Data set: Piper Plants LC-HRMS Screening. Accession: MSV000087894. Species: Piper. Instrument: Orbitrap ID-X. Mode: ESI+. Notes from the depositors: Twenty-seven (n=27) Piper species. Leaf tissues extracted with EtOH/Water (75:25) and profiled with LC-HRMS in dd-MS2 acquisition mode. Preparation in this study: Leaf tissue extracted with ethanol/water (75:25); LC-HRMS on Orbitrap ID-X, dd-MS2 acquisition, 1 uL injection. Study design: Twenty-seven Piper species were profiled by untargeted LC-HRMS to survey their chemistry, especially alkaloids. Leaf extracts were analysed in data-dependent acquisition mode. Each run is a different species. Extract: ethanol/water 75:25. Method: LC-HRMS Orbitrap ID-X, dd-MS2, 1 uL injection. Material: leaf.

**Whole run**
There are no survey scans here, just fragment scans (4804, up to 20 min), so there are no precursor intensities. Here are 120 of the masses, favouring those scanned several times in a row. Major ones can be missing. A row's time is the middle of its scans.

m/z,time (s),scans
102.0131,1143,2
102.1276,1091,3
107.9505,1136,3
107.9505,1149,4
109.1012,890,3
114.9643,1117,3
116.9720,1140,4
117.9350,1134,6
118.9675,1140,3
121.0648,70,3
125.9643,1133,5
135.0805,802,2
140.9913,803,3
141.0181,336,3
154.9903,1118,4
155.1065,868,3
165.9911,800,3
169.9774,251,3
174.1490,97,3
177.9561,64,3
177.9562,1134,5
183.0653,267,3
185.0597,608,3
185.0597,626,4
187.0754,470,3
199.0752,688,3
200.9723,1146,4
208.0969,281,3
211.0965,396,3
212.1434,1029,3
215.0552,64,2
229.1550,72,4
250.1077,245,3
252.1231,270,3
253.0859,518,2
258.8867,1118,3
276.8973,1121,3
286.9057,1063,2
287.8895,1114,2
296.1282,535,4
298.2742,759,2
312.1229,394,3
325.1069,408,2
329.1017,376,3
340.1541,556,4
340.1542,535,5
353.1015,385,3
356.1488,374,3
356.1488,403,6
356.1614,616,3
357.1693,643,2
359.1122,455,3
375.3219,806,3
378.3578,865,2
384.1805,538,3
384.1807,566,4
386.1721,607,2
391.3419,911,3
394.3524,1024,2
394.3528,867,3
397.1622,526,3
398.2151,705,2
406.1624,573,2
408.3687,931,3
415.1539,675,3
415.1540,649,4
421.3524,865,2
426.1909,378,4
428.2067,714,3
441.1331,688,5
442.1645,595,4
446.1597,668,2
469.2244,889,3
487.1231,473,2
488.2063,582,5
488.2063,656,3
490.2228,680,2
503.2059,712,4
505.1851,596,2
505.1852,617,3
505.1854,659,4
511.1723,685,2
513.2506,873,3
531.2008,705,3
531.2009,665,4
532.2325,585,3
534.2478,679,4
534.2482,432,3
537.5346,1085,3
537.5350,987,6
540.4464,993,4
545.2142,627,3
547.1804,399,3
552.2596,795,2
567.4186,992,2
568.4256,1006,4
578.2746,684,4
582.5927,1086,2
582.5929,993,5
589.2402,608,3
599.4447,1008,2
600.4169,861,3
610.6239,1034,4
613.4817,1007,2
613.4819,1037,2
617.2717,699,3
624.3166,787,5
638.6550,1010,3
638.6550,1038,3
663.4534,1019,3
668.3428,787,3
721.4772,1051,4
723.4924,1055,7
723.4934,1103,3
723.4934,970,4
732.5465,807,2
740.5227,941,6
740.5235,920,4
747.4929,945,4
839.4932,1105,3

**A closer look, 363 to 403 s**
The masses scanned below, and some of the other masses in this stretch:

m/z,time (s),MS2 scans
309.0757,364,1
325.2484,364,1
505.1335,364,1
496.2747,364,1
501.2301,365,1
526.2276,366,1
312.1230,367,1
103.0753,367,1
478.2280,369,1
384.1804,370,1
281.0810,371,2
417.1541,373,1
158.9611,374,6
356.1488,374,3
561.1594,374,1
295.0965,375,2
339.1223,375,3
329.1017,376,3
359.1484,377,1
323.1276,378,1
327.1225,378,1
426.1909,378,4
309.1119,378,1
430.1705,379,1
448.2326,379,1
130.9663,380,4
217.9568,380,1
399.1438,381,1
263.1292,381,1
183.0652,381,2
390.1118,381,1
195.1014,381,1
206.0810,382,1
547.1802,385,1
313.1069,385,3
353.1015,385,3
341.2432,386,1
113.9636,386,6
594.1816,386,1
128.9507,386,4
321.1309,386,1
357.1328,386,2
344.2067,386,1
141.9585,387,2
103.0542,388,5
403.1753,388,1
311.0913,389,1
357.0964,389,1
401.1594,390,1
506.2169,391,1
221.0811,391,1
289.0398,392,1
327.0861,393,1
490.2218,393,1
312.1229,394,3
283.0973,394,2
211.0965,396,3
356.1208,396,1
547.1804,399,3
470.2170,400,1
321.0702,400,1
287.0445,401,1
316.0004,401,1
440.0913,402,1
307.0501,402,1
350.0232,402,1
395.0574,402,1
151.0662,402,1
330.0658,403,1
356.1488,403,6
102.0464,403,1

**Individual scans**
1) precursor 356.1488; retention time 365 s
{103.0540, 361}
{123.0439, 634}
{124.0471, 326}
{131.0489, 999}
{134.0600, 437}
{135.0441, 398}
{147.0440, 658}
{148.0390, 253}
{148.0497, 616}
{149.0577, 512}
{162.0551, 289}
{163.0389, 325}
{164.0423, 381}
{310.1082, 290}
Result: Best ion formula, uncertain: C20H22NO5+. Confidence 0.52.
Peaks: 103.0540 C8H7+; 123.0439 C7H7O2+; 131.0489 C9H7O+; 134.0600 C8H8NO+; 135.0441 C8H7O2+; 147.0440 C9H7O2+; 148.0390 C8H6NO2+; 162.0551 C9H8NO2+ (C11H14O3 lost); 163.0389 C9H7O3+ (C11H15NO2 lost)

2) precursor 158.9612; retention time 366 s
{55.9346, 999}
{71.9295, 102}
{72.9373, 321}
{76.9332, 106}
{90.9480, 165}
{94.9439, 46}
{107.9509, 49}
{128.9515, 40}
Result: Likely inorganic or metal-containing ion. Confidence 0.80.

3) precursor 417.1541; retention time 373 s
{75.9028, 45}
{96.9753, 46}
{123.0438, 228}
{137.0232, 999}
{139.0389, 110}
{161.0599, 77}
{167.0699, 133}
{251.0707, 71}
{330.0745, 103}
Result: Best ion formula, uncertain: C22H25O8+. Confidence 0.73.
Candidates for C22H24O8 [M+H]+, with the chance of each: CCOc1cc(OC2OCCOC2Oc2ccc(C=O)c(OCC)c2)ccc1C=O: 0.14; something else: 0.86
Peaks: 123.0438 C7H7O2+; 137.0232 C7H5O3+; 139.0389 C7H7O3+; 161.0599 C10H9O2+; 167.0699 C9H11O3+; 251.0707 C16H11O3+ (C6H14O5 lost)

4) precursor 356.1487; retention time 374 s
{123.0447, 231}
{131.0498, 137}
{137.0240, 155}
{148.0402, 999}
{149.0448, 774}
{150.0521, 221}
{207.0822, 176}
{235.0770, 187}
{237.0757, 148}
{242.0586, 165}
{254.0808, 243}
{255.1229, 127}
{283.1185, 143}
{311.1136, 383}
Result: Best ion formula, uncertain: C20H22NO5+. Confidence 0.58.
Peaks: 123.0447 C7H7O2+; 131.0498 C9H7O+; 149.0448 C5H9O5+; 237.0757 C12H13O5+ (C8H9N lost); 254.0808 C15H12NO3+ (C5H10O2 lost); 311.1136 C18H17NO4+•

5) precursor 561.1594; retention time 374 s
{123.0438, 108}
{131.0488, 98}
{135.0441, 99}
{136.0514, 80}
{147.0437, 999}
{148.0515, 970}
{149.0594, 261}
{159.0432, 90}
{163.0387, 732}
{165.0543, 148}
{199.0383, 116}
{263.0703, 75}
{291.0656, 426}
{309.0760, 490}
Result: C27H29O13+; most likely C27H28O13 as [M+H]+. No structure assigned. Confidence 0.77.
Peaks: 123.0438 C7H7O2+; 131.0488 C9H7O+; 135.0441 C8H7O2+; 147.0437 C9H7O2+; 148.0515 C9H8O2+•; 149.0594 C9H9O2+; 159.0432 C10H7O2+; 163.0387 C9H7O3+; 165.0543 C9H9O3+; 199.0383 C12H7O3+; 263.0703 C17H11O3+; 309.0760 C18H13O5+

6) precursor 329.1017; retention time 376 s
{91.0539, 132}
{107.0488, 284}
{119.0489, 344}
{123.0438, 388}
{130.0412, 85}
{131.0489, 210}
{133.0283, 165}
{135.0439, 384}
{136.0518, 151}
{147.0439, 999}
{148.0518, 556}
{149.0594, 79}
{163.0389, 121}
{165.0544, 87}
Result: The ion is C18H17O6+. Confidence 1.00.
Peaks: 91.0539 C7H7+; 107.0488 C7H7O+; 119.0489 C8H7O+; 123.0438 C7H7O2+; 131.0489 C9H7O+ (C9H10O5 lost); 133.0283 C8H5O2+ (C10H12O4 lost); 135.0439 C8H7O2+ (C10H10O4 lost); 136.0518 C8H8O2+•; 147.0439 C9H7O2+ (C9H10O4 lost); 148.0518 C9H8O2+•; 149.0594 C9H9O2+ (C9H8O4 lost); 163.0389 C9H7O3+ (C9H10O3 lost); 165.0544 C9H9O3+ (C9H8O3 lost)

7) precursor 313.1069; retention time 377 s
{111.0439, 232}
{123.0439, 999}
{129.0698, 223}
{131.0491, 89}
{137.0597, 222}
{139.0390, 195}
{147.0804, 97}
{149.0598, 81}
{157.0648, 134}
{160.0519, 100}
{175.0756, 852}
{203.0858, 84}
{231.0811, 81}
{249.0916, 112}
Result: C18H17O5+; most likely C18H16O5 as [M+H]+. No structure assigned. Confidence 0.81.
Peaks: 111.0439 C6H7O2+; 123.0439 C7H7O2+ (C11H10O3 lost); 129.0698 C10H9+ (C8H8O5 lost); 131.0491 C9H7O+ (C9H10O4 lost); 137.0597 C8H9O2+ (C10H8O3 lost); 139.0390 C7H7O3+ (C11H10O2 lost); 147.0804 C10H11O+ (C8H6O4 lost); 149.0598 C9H9O2+ (C9H8O3 lost); 157.0648 C11H9O+ (C7H8O4 lost); 160.0519 C10H8O2+•; 175.0756 C11H11O2+ (C7H6O3 lost); 203.0858 C16H11+ (C2H6O5 lost)

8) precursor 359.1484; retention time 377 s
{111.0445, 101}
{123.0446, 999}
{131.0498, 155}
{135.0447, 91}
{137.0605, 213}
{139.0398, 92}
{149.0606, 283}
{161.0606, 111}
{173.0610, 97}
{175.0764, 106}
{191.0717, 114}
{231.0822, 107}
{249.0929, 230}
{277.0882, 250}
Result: The ion is C20H23O6+. This ion alone may not settle the call.

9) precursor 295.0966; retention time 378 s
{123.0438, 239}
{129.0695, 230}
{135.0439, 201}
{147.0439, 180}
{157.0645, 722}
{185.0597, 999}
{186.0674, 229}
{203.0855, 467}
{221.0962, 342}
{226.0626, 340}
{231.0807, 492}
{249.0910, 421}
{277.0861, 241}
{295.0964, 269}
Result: The ion is C18H15O4+. Confidence 1.00.
Peaks: 123.0438 C7H7O2+ (C11H8O2 lost); 129.0695 C10H9+ (C8H6O4 lost); 135.0439 C8H7O2+ (C10H8O2 lost); 147.0439 C9H7O2+ (C9H8O2 lost); 157.0645 C11H9O+ (C7H6O3 lost); 185.0597 C12H9O2+ (C6H6O2 lost); 186.0674 C12H10O2+•; 203.0855 C16H11+ (C2H4O4 lost); 221.0962 C16H13O+ (C2H2O3 lost); 226.0626 C14H10O3+•; 231.0807 C17H11O+ (CH2O2 + H2O lost); 249.0910 C17H13O2+ (CH2O2 lost); 277.0861 C18H13O3+ (H2O lost); 295.0964 precursor

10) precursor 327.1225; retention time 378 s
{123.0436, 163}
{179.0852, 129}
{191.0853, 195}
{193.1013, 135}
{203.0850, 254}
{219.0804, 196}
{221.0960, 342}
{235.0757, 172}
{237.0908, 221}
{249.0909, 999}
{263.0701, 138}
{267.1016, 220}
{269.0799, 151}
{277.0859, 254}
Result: The ion is C19H19O5+. Confidence 0.93.
Peaks: 123.0436 C7H7O2+; 179.0852 C14H11+ (C5H8O5 lost); 191.0853 C15H11+ (C4H8O5 lost); 193.1013 C15H13+ (C4H6O5 lost); 203.0850 C16H11+ (C3H8O5 lost); 219.0804 C16H11O+ (C3H8O4 lost); 221.0960 C16H13O+ (C3H6O4 lost); 235.0757 C16H11O2+ (C3H8O3 lost); 237.0908 C16H13O2+ (C3H6O3 lost); 249.0909 C17H13O2+ (C2H6O3 lost); 263.0701 C17H11O3+; 267.1016 C17H15O3+ (C2H4O2 lost); 269.0799 C16H13O4+ (C3H6O lost); 277.0859 C18H13O3+

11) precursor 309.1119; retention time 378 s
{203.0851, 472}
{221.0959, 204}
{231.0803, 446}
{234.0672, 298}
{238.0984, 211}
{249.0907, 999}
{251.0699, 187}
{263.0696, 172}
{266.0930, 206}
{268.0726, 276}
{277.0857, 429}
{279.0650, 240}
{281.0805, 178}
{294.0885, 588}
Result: The ion is C19H17O4+. Confidence 1.00.
Peaks: 203.0851 C16H11+ (C3H6O4 lost); 221.0959 C16H13O+ (C3H4O3 lost); 231.0803 C17H11O+ (C2H6O3 lost); 234.0672 C16H10O2+•; 238.0984 C16H14O2+•; 249.0907 C17H13O2+ (C2H4O2 lost); 251.0699 C16H11O3+ (C3H6O lost); 263.0696 C17H11O3+ (C2H6O lost); 266.0930 C17H14O3+•; 268.0726 C16H12O4+•; 277.0857 C18H13O3+ (CH4O lost); 279.0650 C17H11O4+ (C2H6 lost); 281.0805 C17H13O4+ (C2H4 lost); 294.0885 C18H14O4+•

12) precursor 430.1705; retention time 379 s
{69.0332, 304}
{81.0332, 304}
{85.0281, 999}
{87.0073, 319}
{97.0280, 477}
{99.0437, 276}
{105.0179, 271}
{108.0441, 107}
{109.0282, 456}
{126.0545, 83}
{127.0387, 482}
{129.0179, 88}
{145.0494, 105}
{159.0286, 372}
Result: C19H28NO10+; most likely C19H24O10 as [M+NH4]+. No structure assigned. Confidence 0.95.
Candidates for C19H24O10 [M+NH4]+, with the chance of each: C=CCc1ccc(OC2OC(COC(=O)CC(=O)O)C(O)C(O)C2O)c(OC)c1: 0.26; something else: 0.74
Peaks: 69.0332 C4H5O+; 81.0332 C5H5O+; 85.0281 C4H5O2+; 87.0073 C3H3O3+; 97.0280 C5H5O2+; 99.0437 C5H7O2+; 105.0179 C3H5O4+; 109.0282 C6H5O2+; 127.0387 C6H7O3+; 129.0179 C5H5O4+; 145.0494 C6H9O4+; 159.0286 C6H7O5+

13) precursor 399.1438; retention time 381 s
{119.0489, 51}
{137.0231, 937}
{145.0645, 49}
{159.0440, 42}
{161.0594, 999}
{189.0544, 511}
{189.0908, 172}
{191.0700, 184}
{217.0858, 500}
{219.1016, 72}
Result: C22H23O7+; most likely C22H22O7 as [M+H]+. No structure assigned. Confidence 0.84.
Peaks: 119.0489 C8H7O+; 137.0231 C7H5O3+; 145.0645 C10H9O+; 159.0440 C10H7O2+; 161.0594 C10H9O2+; 189.0544 C11H9O3+; 189.0908 C12H13O2+; 191.0700 C11H11O3+; 217.0858 C13H13O3+ (C9H10O4 lost); 219.1016 C13H15O3+ (C9H8O4 lost)

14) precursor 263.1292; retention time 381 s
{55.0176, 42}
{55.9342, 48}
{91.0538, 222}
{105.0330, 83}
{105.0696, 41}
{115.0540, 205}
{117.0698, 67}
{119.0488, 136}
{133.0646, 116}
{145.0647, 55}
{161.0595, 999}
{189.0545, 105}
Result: Low-mass fragments fit 117.0698 C9H9+, 115.0540 C9H7+, 91.0538 C7H7+. Commonly read as 91.0538 (benzyl or tropylium), though other structures fit.

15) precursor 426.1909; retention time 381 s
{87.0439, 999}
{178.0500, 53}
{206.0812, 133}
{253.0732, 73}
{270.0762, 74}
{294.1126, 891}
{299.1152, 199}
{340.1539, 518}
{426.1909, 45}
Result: Best ion formula, uncertain: C24H28NO6+. Confidence 0.54.
Peaks: 87.0439 C4H7O2+; 178.0500 C9H8NO3+; 206.0812 C11H12NO3+; 270.0762 C15H12NO4+ (C9H16O2 lost); 294.1126 C18H16NO3+ (C6H12O3 lost); 299.1152 C17H17NO4+•; 340.1539 C20H22NO4+ (C4H6O2 lost); 426.1909 precursor

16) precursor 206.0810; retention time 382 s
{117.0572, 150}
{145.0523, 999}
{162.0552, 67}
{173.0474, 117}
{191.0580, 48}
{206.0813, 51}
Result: C11H12NO3+; most likely C11H11NO3 as [M+H]+. No structure assigned. Confidence 0.97.
Candidates for C11H11NO3 [M+H]+, with the chance of each: Swietenidin B, COc1c(OC)c2ccccc2[nH]c1=O: 0.07; 7,8-dimethoxy-2H-isoquinolin-1-one, COc1ccc2cc[nH]c(=O)c2c1OC: 0.03; something else: 0.90
Peaks: 117.0572 C8H7N+•; 145.0523 C9H7NO+•; 162.0552 C9H8NO2+ (C2H4O lost); 173.0474 C10H7NO2+•; 206.0813 precursor

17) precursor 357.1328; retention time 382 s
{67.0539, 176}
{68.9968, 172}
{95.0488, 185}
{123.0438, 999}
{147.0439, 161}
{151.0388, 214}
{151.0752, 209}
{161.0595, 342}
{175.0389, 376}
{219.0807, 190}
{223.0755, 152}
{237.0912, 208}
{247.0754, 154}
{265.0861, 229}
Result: Best ion formula, uncertain: C20H21O6+. Confidence 0.77.
Peaks: 67.0539 C5H7+; 68.9968 C3HO2+; 95.0488 C6H7O+; 123.0438 C7H7O2+; 147.0439 C9H7O2+; 151.0388 C8H7O3+; 151.0752 C9H11O2+; 161.0595 C10H9O2+ (C10H12O4 lost); 175.0389 C10H7O3+ (C10H14O3 lost); 219.0807 C16H11O+ (C4H10O5 lost); 223.0755 C15H11O2+ (C5H10O4 lost); 237.0912 C16H13O2+ (C4H8O4 lost); 247.0754 C17H11O2+; 265.0861 C17H13O3+ (C3H8O3 lost)

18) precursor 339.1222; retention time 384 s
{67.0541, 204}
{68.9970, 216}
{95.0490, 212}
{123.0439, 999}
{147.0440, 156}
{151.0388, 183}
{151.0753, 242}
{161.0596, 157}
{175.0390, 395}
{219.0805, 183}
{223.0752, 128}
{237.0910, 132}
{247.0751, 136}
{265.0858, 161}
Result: C20H19O5+; most likely C20H18O5 as [M+H]+. No structure assigned. Confidence 0.75.
Peaks: 67.0541 C5H7+; 68.9970 C3HO2+; 95.0490 C6H7O+; 123.0439 C7H7O2+; 147.0440 C9H7O2+ (C11H12O3 lost); 151.0388 C8H7O3+ (C12H12O2 lost); 151.0753 C9H11O2+ (C11H8O3 lost); 161.0596 C10H9O2+ (C10H10O3 lost); 175.0390 C10H7O3+ (C10H12O2 lost); 219.0805 C16H11O+ (C4H8O4 lost); 223.0752 C15H11O2+ (C5H8O3 lost); 237.0910 C16H13O2+ (C4H6O3 lost); 247.0751 C17H11O2+ (C3H8O3 lost); 265.0858 C17H13O3+ (C3H6O2 lost)

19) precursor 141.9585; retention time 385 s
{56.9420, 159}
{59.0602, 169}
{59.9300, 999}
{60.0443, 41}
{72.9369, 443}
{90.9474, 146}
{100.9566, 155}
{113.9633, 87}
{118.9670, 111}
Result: Likely inorganic or metal-containing ion. Confidence 0.80.

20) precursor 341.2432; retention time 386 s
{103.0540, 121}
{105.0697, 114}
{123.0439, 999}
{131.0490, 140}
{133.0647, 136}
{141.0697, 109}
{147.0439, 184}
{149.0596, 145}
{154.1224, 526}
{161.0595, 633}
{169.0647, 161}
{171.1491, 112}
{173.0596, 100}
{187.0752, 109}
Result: C18H33N2O4+; most likely C18H32N2O4 as [M+H]+. No structure assigned. This scan alone may not settle the call. Confidence 0.87.
Peaks: 103.0540 C8H7+; 105.0697 C8H9+; 123.0439 C7H7O2+; 131.0490 C9H7O+; 133.0647 C9H9O+; 141.0697 C11H9+; 147.0439 C9H7O2+; 149.0596 C9H9O2+; 154.1224 C9H16NO+ (C9H17NO3 lost); 161.0595 C10H9O2+; 169.0647 C12H9O+; 171.1491 C9H19N2O+ (C9H14O3 lost); 173.0596 C11H9O2+; 187.0752 C12H11O2+

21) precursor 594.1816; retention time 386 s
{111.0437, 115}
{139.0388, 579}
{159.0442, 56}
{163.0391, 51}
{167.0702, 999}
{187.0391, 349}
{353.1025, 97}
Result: Best ion formula, uncertain: C27H32NO14+. Confidence 0.81.
Peaks: 111.0437 C6H7O2+; 139.0388 C7H7O3+; 159.0442 C10H7O2+; 163.0391 C9H7O3+; 167.0702 C9H11O3+; 187.0391 C11H7O3+

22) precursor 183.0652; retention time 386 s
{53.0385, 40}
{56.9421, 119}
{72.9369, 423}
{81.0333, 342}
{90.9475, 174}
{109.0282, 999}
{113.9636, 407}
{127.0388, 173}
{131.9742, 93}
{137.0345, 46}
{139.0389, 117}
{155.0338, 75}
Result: C9H11O4+; most likely C9H10O4 as [M+H]+. No structure assigned. Confidence 0.81.
Peaks: 53.0385 C4H5+ (C5H6O4 lost); 81.0333 C5H5O+ (C4H6O3 lost); 109.0282 C6H5O2+ (C3H6O2 lost); 127.0388 C6H7O3+ (C3H4O lost); 139.0389 C7H7O3+ (C2H4O lost); 155.0338 C7H7O4+ (C2H4 lost)

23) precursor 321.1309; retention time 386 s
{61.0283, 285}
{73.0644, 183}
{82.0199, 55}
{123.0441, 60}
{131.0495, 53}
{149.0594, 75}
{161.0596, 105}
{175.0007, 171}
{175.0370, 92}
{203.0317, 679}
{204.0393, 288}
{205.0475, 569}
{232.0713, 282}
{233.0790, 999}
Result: Best ion formula, uncertain: C15H22NaO6+. Confidence 0.73.
Peaks: 61.0283 C2H5O2+; 73.0644 C4H9O+; 123.0441 C7H7O2+ (C8H15NaO4 lost); 131.0495 C9H7O+; 149.0594 C9H9O2+ (C6H13NaO4 lost); 161.0596 C10H9O2+; 175.0007 C7H4NaO4+ (C8H18O2 lost); 175.0370 C8H8NaO3+ (C7H14O3 lost); 203.0317 C9H8NaO4+ (C6H14O2 lost); 204.0393 C9H9NaO4+•; 205.0475 C9H10NaO4+ (C6H12O2 lost)

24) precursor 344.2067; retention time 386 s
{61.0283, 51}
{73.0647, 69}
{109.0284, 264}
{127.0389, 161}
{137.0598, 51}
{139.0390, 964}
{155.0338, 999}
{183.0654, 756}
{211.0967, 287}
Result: Best ion formula, uncertain: C17H30NO6+. Confidence 0.86.
Peaks: 61.0283 C2H5O2+; 73.0647 C4H9O+; 109.0284 C6H5O2+; 127.0389 C6H7O3+; 137.0598 C8H9O2+; 139.0390 C7H7O3+; 155.0338 C7H7O4+ (C10H23NO2 lost); 183.0654 C9H11O4+ (C8H19NO2 lost); 211.0967 C11H15O4+ (C6H15NO2 lost)

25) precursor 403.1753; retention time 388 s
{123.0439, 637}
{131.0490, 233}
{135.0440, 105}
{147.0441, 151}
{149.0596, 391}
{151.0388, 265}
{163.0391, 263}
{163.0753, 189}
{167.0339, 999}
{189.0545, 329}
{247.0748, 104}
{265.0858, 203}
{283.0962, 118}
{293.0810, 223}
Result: C22H27O7+; most likely C22H26O7 as [M+H]+. No structure assigned. Confidence 0.93.
Peaks: 123.0439 C7H7O2+; 131.0490 C9H7O+; 135.0440 C8H7O2+; 147.0441 C9H7O2+; 149.0596 C9H9O2+; 151.0388 C8H7O3+; 163.0391 C9H7O3+; 163.0753 C10H11O2+; 167.0339 C8H7O4+; 189.0545 C11H9O3+; 283.0962 C17H15O4+ (C5H12O3 lost)

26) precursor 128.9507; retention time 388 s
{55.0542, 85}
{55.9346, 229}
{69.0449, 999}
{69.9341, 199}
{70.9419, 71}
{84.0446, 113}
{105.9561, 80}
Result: Best ion formula, uncertain: C2H3Cl2O2+. The call may need more than this one scan. Some main peaks are unassigned, so the spectrum may be mixed.

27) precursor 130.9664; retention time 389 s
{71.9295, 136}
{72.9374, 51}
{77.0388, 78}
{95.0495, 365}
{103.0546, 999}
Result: Likely inorganic or metal-containing ion. This scan alone may not settle the call. Confidence 0.78.

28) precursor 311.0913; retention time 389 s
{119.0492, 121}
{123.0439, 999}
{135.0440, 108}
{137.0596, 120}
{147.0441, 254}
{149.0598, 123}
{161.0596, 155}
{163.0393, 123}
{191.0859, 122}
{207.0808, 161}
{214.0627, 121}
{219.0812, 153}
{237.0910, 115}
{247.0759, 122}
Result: The ion is C18H15O5+. Confidence 1.00.
Peaks: 119.0492 C8H7O+ (C10H8O4 lost); 123.0439 C7H7O2+ (C11H8O3 lost); 135.0440 C8H7O2+ (C10H8O3 lost); 137.0596 C8H9O2+ (C10H6O3 lost); 147.0441 C9H7O2+ (C9H8O3 lost); 149.0598 C9H9O2+ (C9H6O3 lost); 161.0596 C10H9O2+ (C8H6O3 lost); 163.0393 C9H7O3+ (C9H8O2 lost); 191.0859 C15H11+ (C3H4O5 lost); 207.0808 C15H11O+ (C3H4O4 lost); 214.0627 C13H10O3+•; 237.0910 C16H13O2+ (C2H2O3 lost)

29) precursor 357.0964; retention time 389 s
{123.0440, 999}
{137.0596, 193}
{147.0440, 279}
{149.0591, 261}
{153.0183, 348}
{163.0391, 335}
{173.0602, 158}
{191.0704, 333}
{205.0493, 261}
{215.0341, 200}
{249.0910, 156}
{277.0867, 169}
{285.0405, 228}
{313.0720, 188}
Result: Best ion formula, uncertain: C19H17O7+. Confidence 0.88.
Candidates for C19H16O7 [M+H]+, with the chance of each: Oc1cc(O)c2c(c1)OC(c1ccc(O)c(O)c1)C(O)C2c1ccco1: 0.13; something else: 0.87
Peaks: 123.0440 C7H7O2+; 137.0596 C8H9O2+; 147.0440 C9H7O2+; 149.0591 C9H9O2+; 153.0183 C7H5O4+; 163.0391 C9H7O3+ (C10H10O4 lost); 173.0602 C11H9O2+ (C8H8O5 lost); 191.0704 C11H11O3+ (C8H6O4 lost); 205.0493 C11H9O4+ (C8H8O3 lost); 215.0341 C12H7O4+ (C7H10O3 lost); 249.0910 C17H13O2+ (C2H4O5 lost)

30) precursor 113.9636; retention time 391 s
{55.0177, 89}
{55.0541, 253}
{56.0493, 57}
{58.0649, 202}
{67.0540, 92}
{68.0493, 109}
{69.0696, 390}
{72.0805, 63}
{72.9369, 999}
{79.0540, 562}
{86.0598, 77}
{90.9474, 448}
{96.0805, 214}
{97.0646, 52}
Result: Probably not a sample metabolite as such: iron adduct ion, FeC2H4NO+. This scan alone may not settle the call. Confidence 0.95.

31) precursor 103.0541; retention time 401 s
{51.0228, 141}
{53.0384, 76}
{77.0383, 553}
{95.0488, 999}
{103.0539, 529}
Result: The ion is C8H7+.

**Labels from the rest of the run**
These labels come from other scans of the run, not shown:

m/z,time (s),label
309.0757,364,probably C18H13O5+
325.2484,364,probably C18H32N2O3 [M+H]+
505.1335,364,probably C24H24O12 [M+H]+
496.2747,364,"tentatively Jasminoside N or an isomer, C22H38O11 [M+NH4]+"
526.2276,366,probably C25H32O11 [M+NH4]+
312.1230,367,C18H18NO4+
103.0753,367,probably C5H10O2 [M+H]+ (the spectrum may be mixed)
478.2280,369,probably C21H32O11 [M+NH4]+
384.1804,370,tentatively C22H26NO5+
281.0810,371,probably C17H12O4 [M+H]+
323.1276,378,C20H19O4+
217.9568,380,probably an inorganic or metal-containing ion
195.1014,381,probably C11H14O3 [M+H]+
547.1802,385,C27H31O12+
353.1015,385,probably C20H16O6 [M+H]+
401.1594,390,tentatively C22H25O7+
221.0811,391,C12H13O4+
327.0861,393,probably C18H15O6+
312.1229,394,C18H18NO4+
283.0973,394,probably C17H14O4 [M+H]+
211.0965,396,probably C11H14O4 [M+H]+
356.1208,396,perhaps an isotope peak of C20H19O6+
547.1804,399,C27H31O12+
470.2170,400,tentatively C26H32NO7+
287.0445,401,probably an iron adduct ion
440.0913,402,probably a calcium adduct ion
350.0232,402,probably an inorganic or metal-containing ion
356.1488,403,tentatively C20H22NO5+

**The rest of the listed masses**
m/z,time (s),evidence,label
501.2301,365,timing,probably [M+Na]+ of the molecule that gives 496.2747 (tentatively Jasminoside N or an isomer)
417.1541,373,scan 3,tentatively C22H25O8+
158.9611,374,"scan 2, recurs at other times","probably an inorganic or metal-containing ion (perhaps background, or a peak's tail)"
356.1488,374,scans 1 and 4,tentatively C20H22NO5+
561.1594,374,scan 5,probably C27H28O13 [M+H]+
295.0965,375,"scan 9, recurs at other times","C18H15O4+ (perhaps background, or a peak's tail)"
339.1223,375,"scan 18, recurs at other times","probably C20H18O5 [M+H]+ (perhaps background, or a peak's tail)"
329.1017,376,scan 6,C18H17O6+
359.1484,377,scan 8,probably C20H23O6+
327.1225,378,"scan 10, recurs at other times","C19H19O5+ (perhaps background, or a peak's tail)"
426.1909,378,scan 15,tentatively C24H28NO6+
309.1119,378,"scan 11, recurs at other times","C19H17O4+ (perhaps background, or a peak's tail)"
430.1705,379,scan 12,probably C19H24O10 [M+NH4]+
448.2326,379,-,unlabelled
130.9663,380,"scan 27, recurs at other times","probably an inorganic or metal-containing ion (perhaps background, or a peak's tail)"
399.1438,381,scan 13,probably C22H22O7 [M+H]+
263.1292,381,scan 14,unlabelled
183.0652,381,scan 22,probably C9H10O4 [M+H]+
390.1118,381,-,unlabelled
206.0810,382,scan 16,probably C11H11NO3 [M+H]+
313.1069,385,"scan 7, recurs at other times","probably C18H16O5 [M+H]+ (perhaps background, or a peak's tail)"
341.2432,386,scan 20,probably C18H32N2O4 [M+H]+
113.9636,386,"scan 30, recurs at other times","probably an iron adduct ion (perhaps background, or a peak's tail)"
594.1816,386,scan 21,tentatively C27H32NO14+
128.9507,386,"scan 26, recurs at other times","tentatively C2H3Cl2O2+ (the spectrum may be mixed) (perhaps background, or a peak's tail)"
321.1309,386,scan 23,tentatively C15H22NaO6+
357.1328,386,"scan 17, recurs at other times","tentatively C20H21O6+ (perhaps background, or a peak's tail)"
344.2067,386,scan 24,tentatively C17H30NO6+
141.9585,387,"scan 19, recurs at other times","probably an inorganic or metal-containing ion (perhaps background, or a peak's tail)"
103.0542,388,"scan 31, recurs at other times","probably C8H7+ (perhaps background, or a peak's tail)"
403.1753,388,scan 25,probably C22H26O7 [M+H]+
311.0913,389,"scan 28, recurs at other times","C18H15O5+ (perhaps background, or a peak's tail)"
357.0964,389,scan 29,tentatively C19H17O7+
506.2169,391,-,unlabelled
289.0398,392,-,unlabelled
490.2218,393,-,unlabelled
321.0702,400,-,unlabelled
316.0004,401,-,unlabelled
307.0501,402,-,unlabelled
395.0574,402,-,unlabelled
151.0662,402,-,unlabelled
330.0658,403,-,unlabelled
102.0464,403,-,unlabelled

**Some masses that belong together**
- At 364 s, 2 masses probably come from one molecule, tentatively Jasminoside N or an isomer (C22H38O11): 496.2747 [M+NH4]+ and 501.2301 [M+Na]+.